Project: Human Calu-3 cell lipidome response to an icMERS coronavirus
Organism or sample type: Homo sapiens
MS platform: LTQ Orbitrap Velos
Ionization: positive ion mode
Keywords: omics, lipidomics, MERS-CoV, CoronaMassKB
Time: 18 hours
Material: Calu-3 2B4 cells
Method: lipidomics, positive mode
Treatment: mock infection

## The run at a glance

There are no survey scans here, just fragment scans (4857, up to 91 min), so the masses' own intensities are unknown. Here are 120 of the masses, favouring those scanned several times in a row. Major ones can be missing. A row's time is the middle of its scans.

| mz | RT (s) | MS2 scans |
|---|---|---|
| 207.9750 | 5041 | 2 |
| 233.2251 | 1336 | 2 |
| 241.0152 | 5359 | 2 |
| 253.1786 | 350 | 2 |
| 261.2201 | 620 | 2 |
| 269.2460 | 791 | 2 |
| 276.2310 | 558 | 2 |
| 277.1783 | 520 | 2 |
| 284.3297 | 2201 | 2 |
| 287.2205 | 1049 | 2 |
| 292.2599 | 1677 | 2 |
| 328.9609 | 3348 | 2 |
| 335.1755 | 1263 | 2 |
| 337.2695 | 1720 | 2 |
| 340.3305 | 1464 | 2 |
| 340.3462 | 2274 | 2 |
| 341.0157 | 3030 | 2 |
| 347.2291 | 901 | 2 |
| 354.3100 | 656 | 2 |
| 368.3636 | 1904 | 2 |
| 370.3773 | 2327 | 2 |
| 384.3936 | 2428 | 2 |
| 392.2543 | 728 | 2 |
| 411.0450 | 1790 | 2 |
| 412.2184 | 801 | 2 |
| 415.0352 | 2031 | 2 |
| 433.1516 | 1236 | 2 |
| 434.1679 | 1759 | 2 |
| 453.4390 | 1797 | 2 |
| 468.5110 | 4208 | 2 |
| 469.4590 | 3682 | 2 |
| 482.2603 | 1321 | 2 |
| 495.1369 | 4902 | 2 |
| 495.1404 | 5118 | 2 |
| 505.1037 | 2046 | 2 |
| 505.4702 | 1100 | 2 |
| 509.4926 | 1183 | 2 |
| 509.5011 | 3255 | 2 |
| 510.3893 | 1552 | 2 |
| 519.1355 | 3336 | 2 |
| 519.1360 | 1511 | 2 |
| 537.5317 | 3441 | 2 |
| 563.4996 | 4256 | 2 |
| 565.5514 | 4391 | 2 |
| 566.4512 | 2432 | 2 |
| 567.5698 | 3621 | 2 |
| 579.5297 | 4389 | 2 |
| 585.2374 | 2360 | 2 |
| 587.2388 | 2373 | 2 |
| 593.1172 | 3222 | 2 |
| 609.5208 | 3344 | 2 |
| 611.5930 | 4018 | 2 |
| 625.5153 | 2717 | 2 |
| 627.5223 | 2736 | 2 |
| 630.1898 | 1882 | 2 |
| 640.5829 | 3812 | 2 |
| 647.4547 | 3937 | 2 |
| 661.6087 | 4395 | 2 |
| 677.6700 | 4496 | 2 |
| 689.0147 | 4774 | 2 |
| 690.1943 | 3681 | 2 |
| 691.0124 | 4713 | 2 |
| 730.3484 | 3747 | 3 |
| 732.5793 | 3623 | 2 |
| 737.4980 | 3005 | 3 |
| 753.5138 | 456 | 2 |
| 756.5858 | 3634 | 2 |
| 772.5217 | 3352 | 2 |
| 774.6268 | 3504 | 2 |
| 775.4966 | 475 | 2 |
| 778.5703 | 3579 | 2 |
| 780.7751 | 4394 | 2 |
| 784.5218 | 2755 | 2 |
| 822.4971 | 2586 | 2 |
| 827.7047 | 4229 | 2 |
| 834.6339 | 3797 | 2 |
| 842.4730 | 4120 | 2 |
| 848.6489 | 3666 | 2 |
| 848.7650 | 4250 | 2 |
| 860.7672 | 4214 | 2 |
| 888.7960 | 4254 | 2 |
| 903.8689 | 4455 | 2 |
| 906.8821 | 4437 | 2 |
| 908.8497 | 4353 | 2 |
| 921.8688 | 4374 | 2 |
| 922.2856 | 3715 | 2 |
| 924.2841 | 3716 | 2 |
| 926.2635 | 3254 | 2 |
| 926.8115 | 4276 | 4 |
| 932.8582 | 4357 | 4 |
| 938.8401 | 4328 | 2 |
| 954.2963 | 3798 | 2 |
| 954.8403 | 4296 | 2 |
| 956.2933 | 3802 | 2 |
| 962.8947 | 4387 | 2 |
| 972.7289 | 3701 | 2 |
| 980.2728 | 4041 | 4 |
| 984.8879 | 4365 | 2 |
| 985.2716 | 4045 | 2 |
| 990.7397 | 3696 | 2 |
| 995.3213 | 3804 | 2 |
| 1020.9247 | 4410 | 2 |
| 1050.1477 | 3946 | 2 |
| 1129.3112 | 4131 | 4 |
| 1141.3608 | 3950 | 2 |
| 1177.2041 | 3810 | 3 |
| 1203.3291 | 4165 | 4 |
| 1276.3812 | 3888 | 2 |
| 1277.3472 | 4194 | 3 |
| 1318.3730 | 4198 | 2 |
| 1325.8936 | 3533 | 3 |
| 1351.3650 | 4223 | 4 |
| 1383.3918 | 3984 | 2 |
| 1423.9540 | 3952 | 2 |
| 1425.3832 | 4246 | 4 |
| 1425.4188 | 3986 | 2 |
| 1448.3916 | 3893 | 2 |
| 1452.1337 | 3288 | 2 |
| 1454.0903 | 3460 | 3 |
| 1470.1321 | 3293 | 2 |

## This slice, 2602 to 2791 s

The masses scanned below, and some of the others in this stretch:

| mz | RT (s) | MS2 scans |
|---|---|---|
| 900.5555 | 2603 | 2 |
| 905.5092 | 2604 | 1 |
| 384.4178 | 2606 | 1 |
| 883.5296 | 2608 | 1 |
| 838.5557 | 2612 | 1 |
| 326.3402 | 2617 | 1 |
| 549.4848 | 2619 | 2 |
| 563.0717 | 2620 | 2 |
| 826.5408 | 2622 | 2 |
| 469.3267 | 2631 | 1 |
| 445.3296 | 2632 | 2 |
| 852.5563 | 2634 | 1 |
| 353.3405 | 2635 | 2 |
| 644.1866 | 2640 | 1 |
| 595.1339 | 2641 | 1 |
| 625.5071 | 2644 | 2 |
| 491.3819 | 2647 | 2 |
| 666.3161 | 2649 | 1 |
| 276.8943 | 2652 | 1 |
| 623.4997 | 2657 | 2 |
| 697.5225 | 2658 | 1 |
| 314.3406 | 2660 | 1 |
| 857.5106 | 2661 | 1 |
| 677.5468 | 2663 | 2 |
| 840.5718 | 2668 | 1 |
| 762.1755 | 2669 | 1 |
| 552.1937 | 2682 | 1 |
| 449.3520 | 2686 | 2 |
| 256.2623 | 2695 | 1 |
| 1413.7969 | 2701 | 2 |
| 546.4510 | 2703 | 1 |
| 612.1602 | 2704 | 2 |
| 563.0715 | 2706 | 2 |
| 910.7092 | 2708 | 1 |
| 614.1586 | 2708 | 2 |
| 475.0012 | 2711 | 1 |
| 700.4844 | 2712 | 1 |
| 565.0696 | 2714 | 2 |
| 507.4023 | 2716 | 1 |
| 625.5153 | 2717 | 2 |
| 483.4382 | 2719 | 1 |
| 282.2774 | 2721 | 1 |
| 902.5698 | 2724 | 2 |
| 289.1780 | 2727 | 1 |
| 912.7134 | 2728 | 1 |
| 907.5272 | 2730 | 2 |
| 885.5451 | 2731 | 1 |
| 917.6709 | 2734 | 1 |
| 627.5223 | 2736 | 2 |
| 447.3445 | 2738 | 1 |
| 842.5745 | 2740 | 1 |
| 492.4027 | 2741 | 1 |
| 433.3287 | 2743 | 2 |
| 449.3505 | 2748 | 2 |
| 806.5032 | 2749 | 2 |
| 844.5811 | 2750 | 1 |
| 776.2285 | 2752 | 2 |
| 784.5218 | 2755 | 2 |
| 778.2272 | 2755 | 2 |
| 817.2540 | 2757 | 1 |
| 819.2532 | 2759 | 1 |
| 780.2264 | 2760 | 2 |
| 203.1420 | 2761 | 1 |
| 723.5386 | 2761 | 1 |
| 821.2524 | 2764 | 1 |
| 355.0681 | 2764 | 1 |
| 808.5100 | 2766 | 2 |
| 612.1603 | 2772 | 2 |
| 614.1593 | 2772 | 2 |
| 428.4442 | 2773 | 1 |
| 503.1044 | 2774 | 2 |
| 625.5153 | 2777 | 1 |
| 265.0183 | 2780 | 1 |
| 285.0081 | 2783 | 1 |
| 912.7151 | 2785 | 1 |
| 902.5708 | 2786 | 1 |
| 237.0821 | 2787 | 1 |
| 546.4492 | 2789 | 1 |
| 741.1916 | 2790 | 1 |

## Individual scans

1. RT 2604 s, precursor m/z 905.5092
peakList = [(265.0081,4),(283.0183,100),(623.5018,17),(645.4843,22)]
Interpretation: Lipid PI 38:6 (C47H79O13P, [M+Na]+); chains and positions are not fixed. Confidence 0.98.
Peaks:
283.0183 = C6H13NaO9P+
265.0081 = C6H11NaO8P+

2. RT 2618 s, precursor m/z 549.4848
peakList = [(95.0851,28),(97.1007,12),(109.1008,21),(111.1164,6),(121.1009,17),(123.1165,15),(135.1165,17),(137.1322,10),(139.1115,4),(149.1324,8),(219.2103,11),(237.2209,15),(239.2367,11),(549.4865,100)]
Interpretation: C35H65O4+; most likely C35H66O5 as [M+H-H2O]+. No structure assigned. Confidence 0.92. Class: Glycerolipids.
Peaks:
549.4865 = C35H65O4+ (precursor)
239.2367 = C16H31O+
237.2209 = C16H29O+
219.2103 = C16H27+
149.1324 = C11H17+
139.1115 = C9H15O+
137.1322 = C10H17+
135.1165 = C10H15+
123.1165 = C9H15+
121.1009 = C9H13+
111.1164 = C8H15+
109.1008 = C8H13+
97.1007 = C7H13+
95.0851 = C7H11+

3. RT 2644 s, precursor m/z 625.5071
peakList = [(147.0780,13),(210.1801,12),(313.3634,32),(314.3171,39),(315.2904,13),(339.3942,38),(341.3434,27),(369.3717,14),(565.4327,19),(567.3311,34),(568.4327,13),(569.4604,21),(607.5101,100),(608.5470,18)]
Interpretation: Ion formula probably C41H67O4+. What was isolated is the M+2 isotope of that ion.

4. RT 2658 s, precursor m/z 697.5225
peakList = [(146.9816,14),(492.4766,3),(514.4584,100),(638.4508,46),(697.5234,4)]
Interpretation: Lipid SM 32:1;O2 (C37H75N2O6P, [M+Na]+); chains and positions are not fixed. Confidence 0.97.
Peaks:
697.5234 = C37H75N2NaO6P+ (precursor)
638.4508 = C34H66NNaO6P+ loss of C3H9N
514.4584 = C32H61NNaO2+
146.9816 = C2H5NaO4P+

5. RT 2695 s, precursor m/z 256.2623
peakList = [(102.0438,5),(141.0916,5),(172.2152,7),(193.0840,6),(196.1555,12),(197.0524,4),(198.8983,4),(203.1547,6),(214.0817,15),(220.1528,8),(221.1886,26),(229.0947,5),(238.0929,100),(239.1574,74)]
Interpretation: Ion formula probably C16H34NO+. Some main peaks are unassigned, so the spectrum may be mixed.

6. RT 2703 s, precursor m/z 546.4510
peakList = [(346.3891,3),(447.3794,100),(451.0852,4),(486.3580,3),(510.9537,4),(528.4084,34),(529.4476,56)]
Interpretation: Ion formula probably C34H60NO4+. This scan alone may not settle the call.

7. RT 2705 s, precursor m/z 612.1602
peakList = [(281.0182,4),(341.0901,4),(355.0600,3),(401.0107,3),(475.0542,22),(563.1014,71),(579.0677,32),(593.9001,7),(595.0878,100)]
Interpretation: Likely siloxane background ion. This scan alone may not settle the call. Confidence 0.93.

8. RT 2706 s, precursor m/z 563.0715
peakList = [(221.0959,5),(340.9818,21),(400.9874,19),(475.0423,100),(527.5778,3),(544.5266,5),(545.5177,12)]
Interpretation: Likely siloxane background ion. This scan alone may not settle the call. Confidence 0.93.

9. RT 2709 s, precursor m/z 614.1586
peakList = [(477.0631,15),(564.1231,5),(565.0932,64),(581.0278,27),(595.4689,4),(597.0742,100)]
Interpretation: Likely siloxane background ion. This scan alone may not settle the call. Confidence 0.93.

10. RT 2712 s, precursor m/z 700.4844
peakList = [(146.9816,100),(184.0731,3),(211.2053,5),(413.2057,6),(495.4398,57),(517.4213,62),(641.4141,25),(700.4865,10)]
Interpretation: Level 3: C36H72NO8P | [M+Na]+ | PC 28:0 or isomer. Belongs to phosphatidylcholine.
Peaks:
700.4865 = C36H72NNaO8P+ (precursor)
641.4141 = C33H63NaO8P+ loss of C3H9N
517.4213 = C31H58NaO4+
413.2057 = C19H35NaO6P+
211.2053 = C14H27O+
146.9816 = C2H5NaO4P+

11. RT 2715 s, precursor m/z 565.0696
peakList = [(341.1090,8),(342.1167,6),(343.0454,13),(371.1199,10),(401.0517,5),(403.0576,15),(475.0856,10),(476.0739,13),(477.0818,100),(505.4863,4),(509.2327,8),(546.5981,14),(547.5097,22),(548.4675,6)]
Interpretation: Likely siloxane background ion. This scan alone may not settle the call. Confidence 0.93.

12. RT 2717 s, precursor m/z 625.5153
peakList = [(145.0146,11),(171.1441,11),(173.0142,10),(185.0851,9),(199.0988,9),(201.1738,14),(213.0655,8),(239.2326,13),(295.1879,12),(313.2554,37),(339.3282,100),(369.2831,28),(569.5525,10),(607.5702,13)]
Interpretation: Ion formula C41H69O4+; adduct and structure open. This scan alone may not settle the call.

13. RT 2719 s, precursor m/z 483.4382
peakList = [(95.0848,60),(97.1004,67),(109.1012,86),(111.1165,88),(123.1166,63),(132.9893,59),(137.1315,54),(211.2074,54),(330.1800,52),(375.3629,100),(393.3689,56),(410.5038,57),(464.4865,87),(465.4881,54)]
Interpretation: Ion formula probably C30H59O4+.

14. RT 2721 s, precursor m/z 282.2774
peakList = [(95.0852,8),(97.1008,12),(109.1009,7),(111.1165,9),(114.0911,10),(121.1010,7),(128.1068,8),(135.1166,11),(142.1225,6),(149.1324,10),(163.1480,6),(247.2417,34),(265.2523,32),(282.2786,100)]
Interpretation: A weak lead: FA 18:1 amide, C18H35NO, [M+H]+. Confidence 0.61.
Peaks:
282.2786 = C18H36NO+ (precursor)
265.2523 = C18H33O+ loss of NH3
247.2417 = C18H31+ loss of H2O + NH3
149.1324 = C11H17+
142.1225 = C8H16NO+
135.1166 = C10H15+
128.1068 = C7H14NO+
121.1010 = C9H13+
114.0911 = C6H12NO+
111.1165 = C8H15+
109.1009 = C8H13+
97.1008 = C7H13+
95.0852 = C7H11+

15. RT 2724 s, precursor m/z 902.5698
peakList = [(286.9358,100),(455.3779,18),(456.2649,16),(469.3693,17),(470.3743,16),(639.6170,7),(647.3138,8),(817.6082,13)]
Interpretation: Ion formula C47H85NO13P+; adduct and structure open. Another ion of the same compound would help confirm this. Some main peaks are unassigned, so the spectrum may be mixed.

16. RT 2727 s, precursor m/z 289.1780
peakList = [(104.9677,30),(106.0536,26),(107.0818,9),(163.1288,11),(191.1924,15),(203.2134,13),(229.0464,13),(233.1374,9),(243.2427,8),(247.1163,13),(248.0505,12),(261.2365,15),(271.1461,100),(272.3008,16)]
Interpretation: Ion formula probably C18H25O3+. This scan alone may not settle the call. Some main peaks are unassigned, so the spectrum may be mixed.

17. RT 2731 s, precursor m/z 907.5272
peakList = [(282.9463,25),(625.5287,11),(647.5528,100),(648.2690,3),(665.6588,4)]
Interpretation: C47H81NaO13P+; most likely C47H81O13P as [M+Na]+. No structure assigned. Confidence 0.91. Class: Glycerophospholipids. This scan alone may not settle the call.
Peaks:
282.9463 = C4H5NaO11P+

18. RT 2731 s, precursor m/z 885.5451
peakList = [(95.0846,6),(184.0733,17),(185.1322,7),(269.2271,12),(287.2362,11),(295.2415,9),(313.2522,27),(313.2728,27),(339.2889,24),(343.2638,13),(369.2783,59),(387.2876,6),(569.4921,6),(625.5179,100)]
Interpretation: Elutes with scan 17, and the two masses fit one molecule, C47H81O13P, as [M+Na]+ there and [M+H]+ here. That would make the ion C47H82O13P+.
Peaks:
569.4921 = C38H65O3+
387.2876 = C25H39O3+
369.2783 = C25H37O2+
343.2638 = C23H35O2+
339.2889 = C21H39O3+
313.2728 = C19H37O3+
313.2522 = C22H33O+
295.2415 = C22H31+
287.2362 = C20H31O+
269.2271 = C20H29+
185.1322 = C14H17+
95.0846 = C7H11+

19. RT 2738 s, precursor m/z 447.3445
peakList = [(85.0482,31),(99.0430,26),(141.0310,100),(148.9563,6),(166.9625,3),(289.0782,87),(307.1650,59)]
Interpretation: Ion formula C28H47O4+; adduct and structure open. This scan alone may not settle the call. Some main peaks are unassigned, so the spectrum may be mixed.

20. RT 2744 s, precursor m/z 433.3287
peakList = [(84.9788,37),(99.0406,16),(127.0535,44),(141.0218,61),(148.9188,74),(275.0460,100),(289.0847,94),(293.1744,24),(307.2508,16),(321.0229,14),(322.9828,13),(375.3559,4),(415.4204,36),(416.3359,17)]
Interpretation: Ion formula probably C27H45O4+. The call may need more than this one scan. Some main peaks are unassigned, so the spectrum may be mixed.

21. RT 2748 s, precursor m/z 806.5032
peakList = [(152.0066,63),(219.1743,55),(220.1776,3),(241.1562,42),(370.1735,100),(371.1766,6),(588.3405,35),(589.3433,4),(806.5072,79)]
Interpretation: [M+Na]+ of C48H69N3O6; a weak lead is CC(C)Cc1cc(Cn2c(=O)n(Cc3cc(CC(C)C)c(O)c(C(C)(C)C)c3)c(=O)n(Cc3cc(CC(C)C)c(O)c(C(C)(C)C)c3)c2=O)cc(C(C)(C)C)c1O or something close to it. Confidence 0.50. Class: Benzene and substituted derivatives.
Peaks:
806.5072 = C48H69N3NaO6+ (precursor)
370.1735 = C18H25N3NaO4+
241.1562 = C15H22NaO+
219.1743 = C15H23O+
152.0066 = C3H3N3NaO3+

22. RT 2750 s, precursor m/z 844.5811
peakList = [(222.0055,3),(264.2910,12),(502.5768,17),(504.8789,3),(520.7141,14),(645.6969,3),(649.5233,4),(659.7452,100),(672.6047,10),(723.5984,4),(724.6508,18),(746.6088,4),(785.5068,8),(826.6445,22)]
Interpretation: Ion formula probably C49H83NO8P+. This scan alone may not settle the call. Some main peaks are unassigned, so the spectrum may be mixed.

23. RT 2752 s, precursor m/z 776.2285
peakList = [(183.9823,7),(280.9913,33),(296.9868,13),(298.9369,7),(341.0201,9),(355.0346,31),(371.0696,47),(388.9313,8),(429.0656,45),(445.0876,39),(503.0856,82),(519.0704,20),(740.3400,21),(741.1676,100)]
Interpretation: Likely siloxane background ion. This scan alone may not settle the call. Confidence 0.93.

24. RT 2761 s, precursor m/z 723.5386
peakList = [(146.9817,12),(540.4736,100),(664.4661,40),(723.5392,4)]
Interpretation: A weak lead: SM 34:2;O2, C39H77N2O6P, [M+Na]+. Confidence 0.55.
Peaks:
723.5392 = C39H77N2NaO6P+ (precursor)
664.4661 = C36H68NNaO6P+ loss of C3H9N
540.4736 = C34H63NNaO2+
146.9817 = C2H5NaO4P+

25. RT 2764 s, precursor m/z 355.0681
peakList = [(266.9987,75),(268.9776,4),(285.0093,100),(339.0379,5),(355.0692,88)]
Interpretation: Likely siloxane background ion. Confidence 0.95.

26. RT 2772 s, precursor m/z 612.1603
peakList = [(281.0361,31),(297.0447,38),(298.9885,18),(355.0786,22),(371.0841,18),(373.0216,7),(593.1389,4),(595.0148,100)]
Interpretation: Likely siloxane background ion. This scan alone may not settle the call. Confidence 0.93.

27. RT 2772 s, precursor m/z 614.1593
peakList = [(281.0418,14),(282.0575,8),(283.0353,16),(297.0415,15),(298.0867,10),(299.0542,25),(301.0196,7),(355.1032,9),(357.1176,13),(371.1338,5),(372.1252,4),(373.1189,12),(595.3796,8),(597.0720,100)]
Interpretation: Likely siloxane background ion. This scan alone may not settle the call. Confidence 0.93.

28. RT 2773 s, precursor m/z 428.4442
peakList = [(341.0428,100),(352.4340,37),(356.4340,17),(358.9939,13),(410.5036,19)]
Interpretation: Ion formula probably C27H58NO2+. This scan alone may not settle the call.

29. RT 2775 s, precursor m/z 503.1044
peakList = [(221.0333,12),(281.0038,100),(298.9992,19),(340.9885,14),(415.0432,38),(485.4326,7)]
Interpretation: Likely siloxane background ion. This scan alone may not settle the call. Confidence 0.93.

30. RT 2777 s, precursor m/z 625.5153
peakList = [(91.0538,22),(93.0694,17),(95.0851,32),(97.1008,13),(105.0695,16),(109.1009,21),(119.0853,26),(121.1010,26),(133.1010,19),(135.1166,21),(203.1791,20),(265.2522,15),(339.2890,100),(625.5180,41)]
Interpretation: C41H69O4+; most likely C41H70O5 as [M+H-H2O]+. No structure assigned. Confidence 0.98. Class: Glycerolipids.
Peaks:
625.5180 = C41H69O4+ (precursor)
339.2890 = C21H39O3+
265.2522 = C18H33O+
203.1791 = C15H23+
135.1166 = C10H15+
133.1010 = C10H13+
121.1010 = C9H13+
119.0853 = C9H11+
109.1009 = C8H13+
105.0695 = C8H9+
97.1008 = C7H13+
95.0851 = C7H11+
93.0694 = C7H9+
91.0538 = C7H7+

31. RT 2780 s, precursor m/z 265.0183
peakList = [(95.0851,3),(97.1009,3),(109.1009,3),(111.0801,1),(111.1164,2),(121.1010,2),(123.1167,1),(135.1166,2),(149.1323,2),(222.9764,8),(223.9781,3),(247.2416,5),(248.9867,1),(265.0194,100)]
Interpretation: No confident match or formula.

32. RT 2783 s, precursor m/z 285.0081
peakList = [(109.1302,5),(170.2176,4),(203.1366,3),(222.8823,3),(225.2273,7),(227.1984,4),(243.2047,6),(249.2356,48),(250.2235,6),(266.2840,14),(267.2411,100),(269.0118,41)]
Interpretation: Likely siloxane background ion. This scan alone may not settle the call. Confidence 0.93.

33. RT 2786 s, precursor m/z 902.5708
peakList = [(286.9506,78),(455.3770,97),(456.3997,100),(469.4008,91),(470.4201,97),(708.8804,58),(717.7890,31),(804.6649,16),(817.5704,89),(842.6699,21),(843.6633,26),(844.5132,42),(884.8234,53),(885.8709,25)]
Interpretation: Ion formula probably C47H85NO13P+. Another ion of the same compound would help confirm this.

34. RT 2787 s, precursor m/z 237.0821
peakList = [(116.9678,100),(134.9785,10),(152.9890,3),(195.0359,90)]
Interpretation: Likely inorganic or metal-containing ion. Confidence 0.93.

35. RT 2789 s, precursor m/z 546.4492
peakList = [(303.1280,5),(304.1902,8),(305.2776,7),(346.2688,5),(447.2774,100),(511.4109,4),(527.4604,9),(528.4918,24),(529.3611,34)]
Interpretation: Ion formula probably C34H60NO4+. This scan alone may not settle the call. Some main peaks are unassigned, so the spectrum may be mixed.

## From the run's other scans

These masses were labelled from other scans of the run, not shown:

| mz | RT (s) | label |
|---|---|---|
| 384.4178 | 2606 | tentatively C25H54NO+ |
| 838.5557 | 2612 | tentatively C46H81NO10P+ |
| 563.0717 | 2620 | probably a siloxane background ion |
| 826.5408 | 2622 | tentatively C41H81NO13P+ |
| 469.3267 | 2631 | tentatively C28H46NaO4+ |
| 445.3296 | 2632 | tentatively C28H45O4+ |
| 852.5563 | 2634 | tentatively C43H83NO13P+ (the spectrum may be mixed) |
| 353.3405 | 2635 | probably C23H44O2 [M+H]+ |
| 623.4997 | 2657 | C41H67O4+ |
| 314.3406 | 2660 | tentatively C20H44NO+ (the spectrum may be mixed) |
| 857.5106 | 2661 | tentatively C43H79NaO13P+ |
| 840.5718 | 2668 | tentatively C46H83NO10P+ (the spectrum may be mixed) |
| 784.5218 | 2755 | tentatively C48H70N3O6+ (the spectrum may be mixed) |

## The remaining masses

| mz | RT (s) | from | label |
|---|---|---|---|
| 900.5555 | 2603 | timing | probably [M+NH4]+ of the molecule that gives 905.5092 (PI 38:6) |
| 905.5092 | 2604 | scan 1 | PI 38:6, C47H79O13P [M+Na]+ |
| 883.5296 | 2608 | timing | probably [M+H]+ of the molecule that gives 905.5092 (PI 38:6) |
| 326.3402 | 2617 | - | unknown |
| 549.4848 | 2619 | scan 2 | probably C35H66O5 [M+H-H2O]+ |
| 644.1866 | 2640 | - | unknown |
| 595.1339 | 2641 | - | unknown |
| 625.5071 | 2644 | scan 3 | perhaps an isotope peak of C41H67O4+ |
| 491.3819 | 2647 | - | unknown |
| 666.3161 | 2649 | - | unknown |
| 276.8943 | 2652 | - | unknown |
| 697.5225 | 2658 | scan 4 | SM 32:1;O2, C37H75N2O6P [M+Na]+ |
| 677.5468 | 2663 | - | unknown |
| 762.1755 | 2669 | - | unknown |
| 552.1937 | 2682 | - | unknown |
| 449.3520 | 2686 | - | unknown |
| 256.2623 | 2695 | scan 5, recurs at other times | tentatively C16H34NO+ (the spectrum may be mixed) (perhaps background, or a peak's tail) |
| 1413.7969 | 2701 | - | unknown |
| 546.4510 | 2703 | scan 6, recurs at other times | tentatively C34H60NO4+ (perhaps background, or a peak's tail) |
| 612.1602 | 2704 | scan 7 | probably a siloxane background ion |
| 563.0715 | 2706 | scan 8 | probably a siloxane background ion |
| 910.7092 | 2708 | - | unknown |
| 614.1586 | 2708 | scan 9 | probably a siloxane background ion |
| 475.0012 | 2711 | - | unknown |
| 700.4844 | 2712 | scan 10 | tentatively PC 28:0 or an isomer, C36H72NO8P [M+Na]+ |
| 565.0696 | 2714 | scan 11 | probably a siloxane background ion |
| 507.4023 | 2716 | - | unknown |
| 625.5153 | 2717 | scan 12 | probably C41H69O4+ |
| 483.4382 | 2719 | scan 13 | tentatively C30H59O4+ |
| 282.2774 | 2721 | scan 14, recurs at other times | tentatively FA 18:1 amide, C18H35NO [M+H]+, usually a lab contaminant (perhaps background, or a peak's tail) |
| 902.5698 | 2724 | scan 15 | probably C47H85NO13P+ (the spectrum may be mixed) |
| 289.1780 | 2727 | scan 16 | tentatively C18H25O3+ (the spectrum may be mixed) |
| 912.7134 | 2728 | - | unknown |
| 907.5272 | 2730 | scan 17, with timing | probably [M+Na]+ of the molecule that gives 885.5451 (C47H81O13P) |
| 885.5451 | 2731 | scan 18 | probably C47H81O13P [M+H]+ |
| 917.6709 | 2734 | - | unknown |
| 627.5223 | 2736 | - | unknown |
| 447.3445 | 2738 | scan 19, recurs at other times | probably C28H47O4+ (the spectrum may be mixed) (perhaps background, or a peak's tail) |
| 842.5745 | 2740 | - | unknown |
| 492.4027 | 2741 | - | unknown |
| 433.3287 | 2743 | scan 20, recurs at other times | tentatively C27H45O4+ (the spectrum may be mixed) (perhaps background, or a peak's tail) |
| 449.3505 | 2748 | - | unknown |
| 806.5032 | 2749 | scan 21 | tentatively CC(C)Cc1cc(Cn2c(=O)n(Cc3cc(CC(C)C)c(O)c(C(C)(C)C)c3)c(=O)n(Cc3cc(CC(C)C)c(O)c(C(C)(C)C)c3)c2=O)cc(C(C)(C)C)c1O or an isomer, C48H69N3O6 [M+Na]+, usually a lab contaminant |
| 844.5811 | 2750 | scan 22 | tentatively C49H83NO8P+ (the spectrum may be mixed) |
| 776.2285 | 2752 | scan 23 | probably a siloxane background ion |
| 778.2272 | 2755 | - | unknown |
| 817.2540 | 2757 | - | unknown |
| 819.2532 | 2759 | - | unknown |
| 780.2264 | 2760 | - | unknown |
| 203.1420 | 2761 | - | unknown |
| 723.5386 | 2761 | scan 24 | tentatively SM 34:2;O2, C39H77N2O6P [M+Na]+ |
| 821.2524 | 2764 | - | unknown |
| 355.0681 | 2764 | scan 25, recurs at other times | probably a siloxane background ion (perhaps background, or a peak's tail) |
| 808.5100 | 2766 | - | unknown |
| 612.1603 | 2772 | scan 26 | probably a siloxane background ion |
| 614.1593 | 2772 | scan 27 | probably a siloxane background ion |
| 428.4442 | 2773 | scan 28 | tentatively C27H58NO2+ |
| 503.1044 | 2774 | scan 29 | probably a siloxane background ion |
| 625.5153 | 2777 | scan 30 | probably C41H70O5 [M+H-H2O]+ |
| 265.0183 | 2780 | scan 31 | unknown |
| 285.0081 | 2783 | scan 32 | probably a siloxane background ion |
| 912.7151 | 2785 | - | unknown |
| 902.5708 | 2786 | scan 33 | tentatively C47H85NO13P+ |
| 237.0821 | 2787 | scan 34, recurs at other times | probably an inorganic or metal-containing ion (perhaps background, or a peak's tail) |
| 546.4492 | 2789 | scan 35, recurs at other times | tentatively C34H60NO4+ (the spectrum may be mixed) (perhaps background, or a peak's tail) |
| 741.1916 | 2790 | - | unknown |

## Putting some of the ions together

- At 2604 s, 3 masses probably come from one molecule, PI 38:6 (C47H79O13P): 905.5092 [M+Na]+, 883.5296 [M+H]+ and 900.5555 [M+NH4]+.
- At 2731 s, 2 masses probably come from one molecule, C47H81O13P: 885.5451 [M+H]+ and 907.5272 [M+Na]+.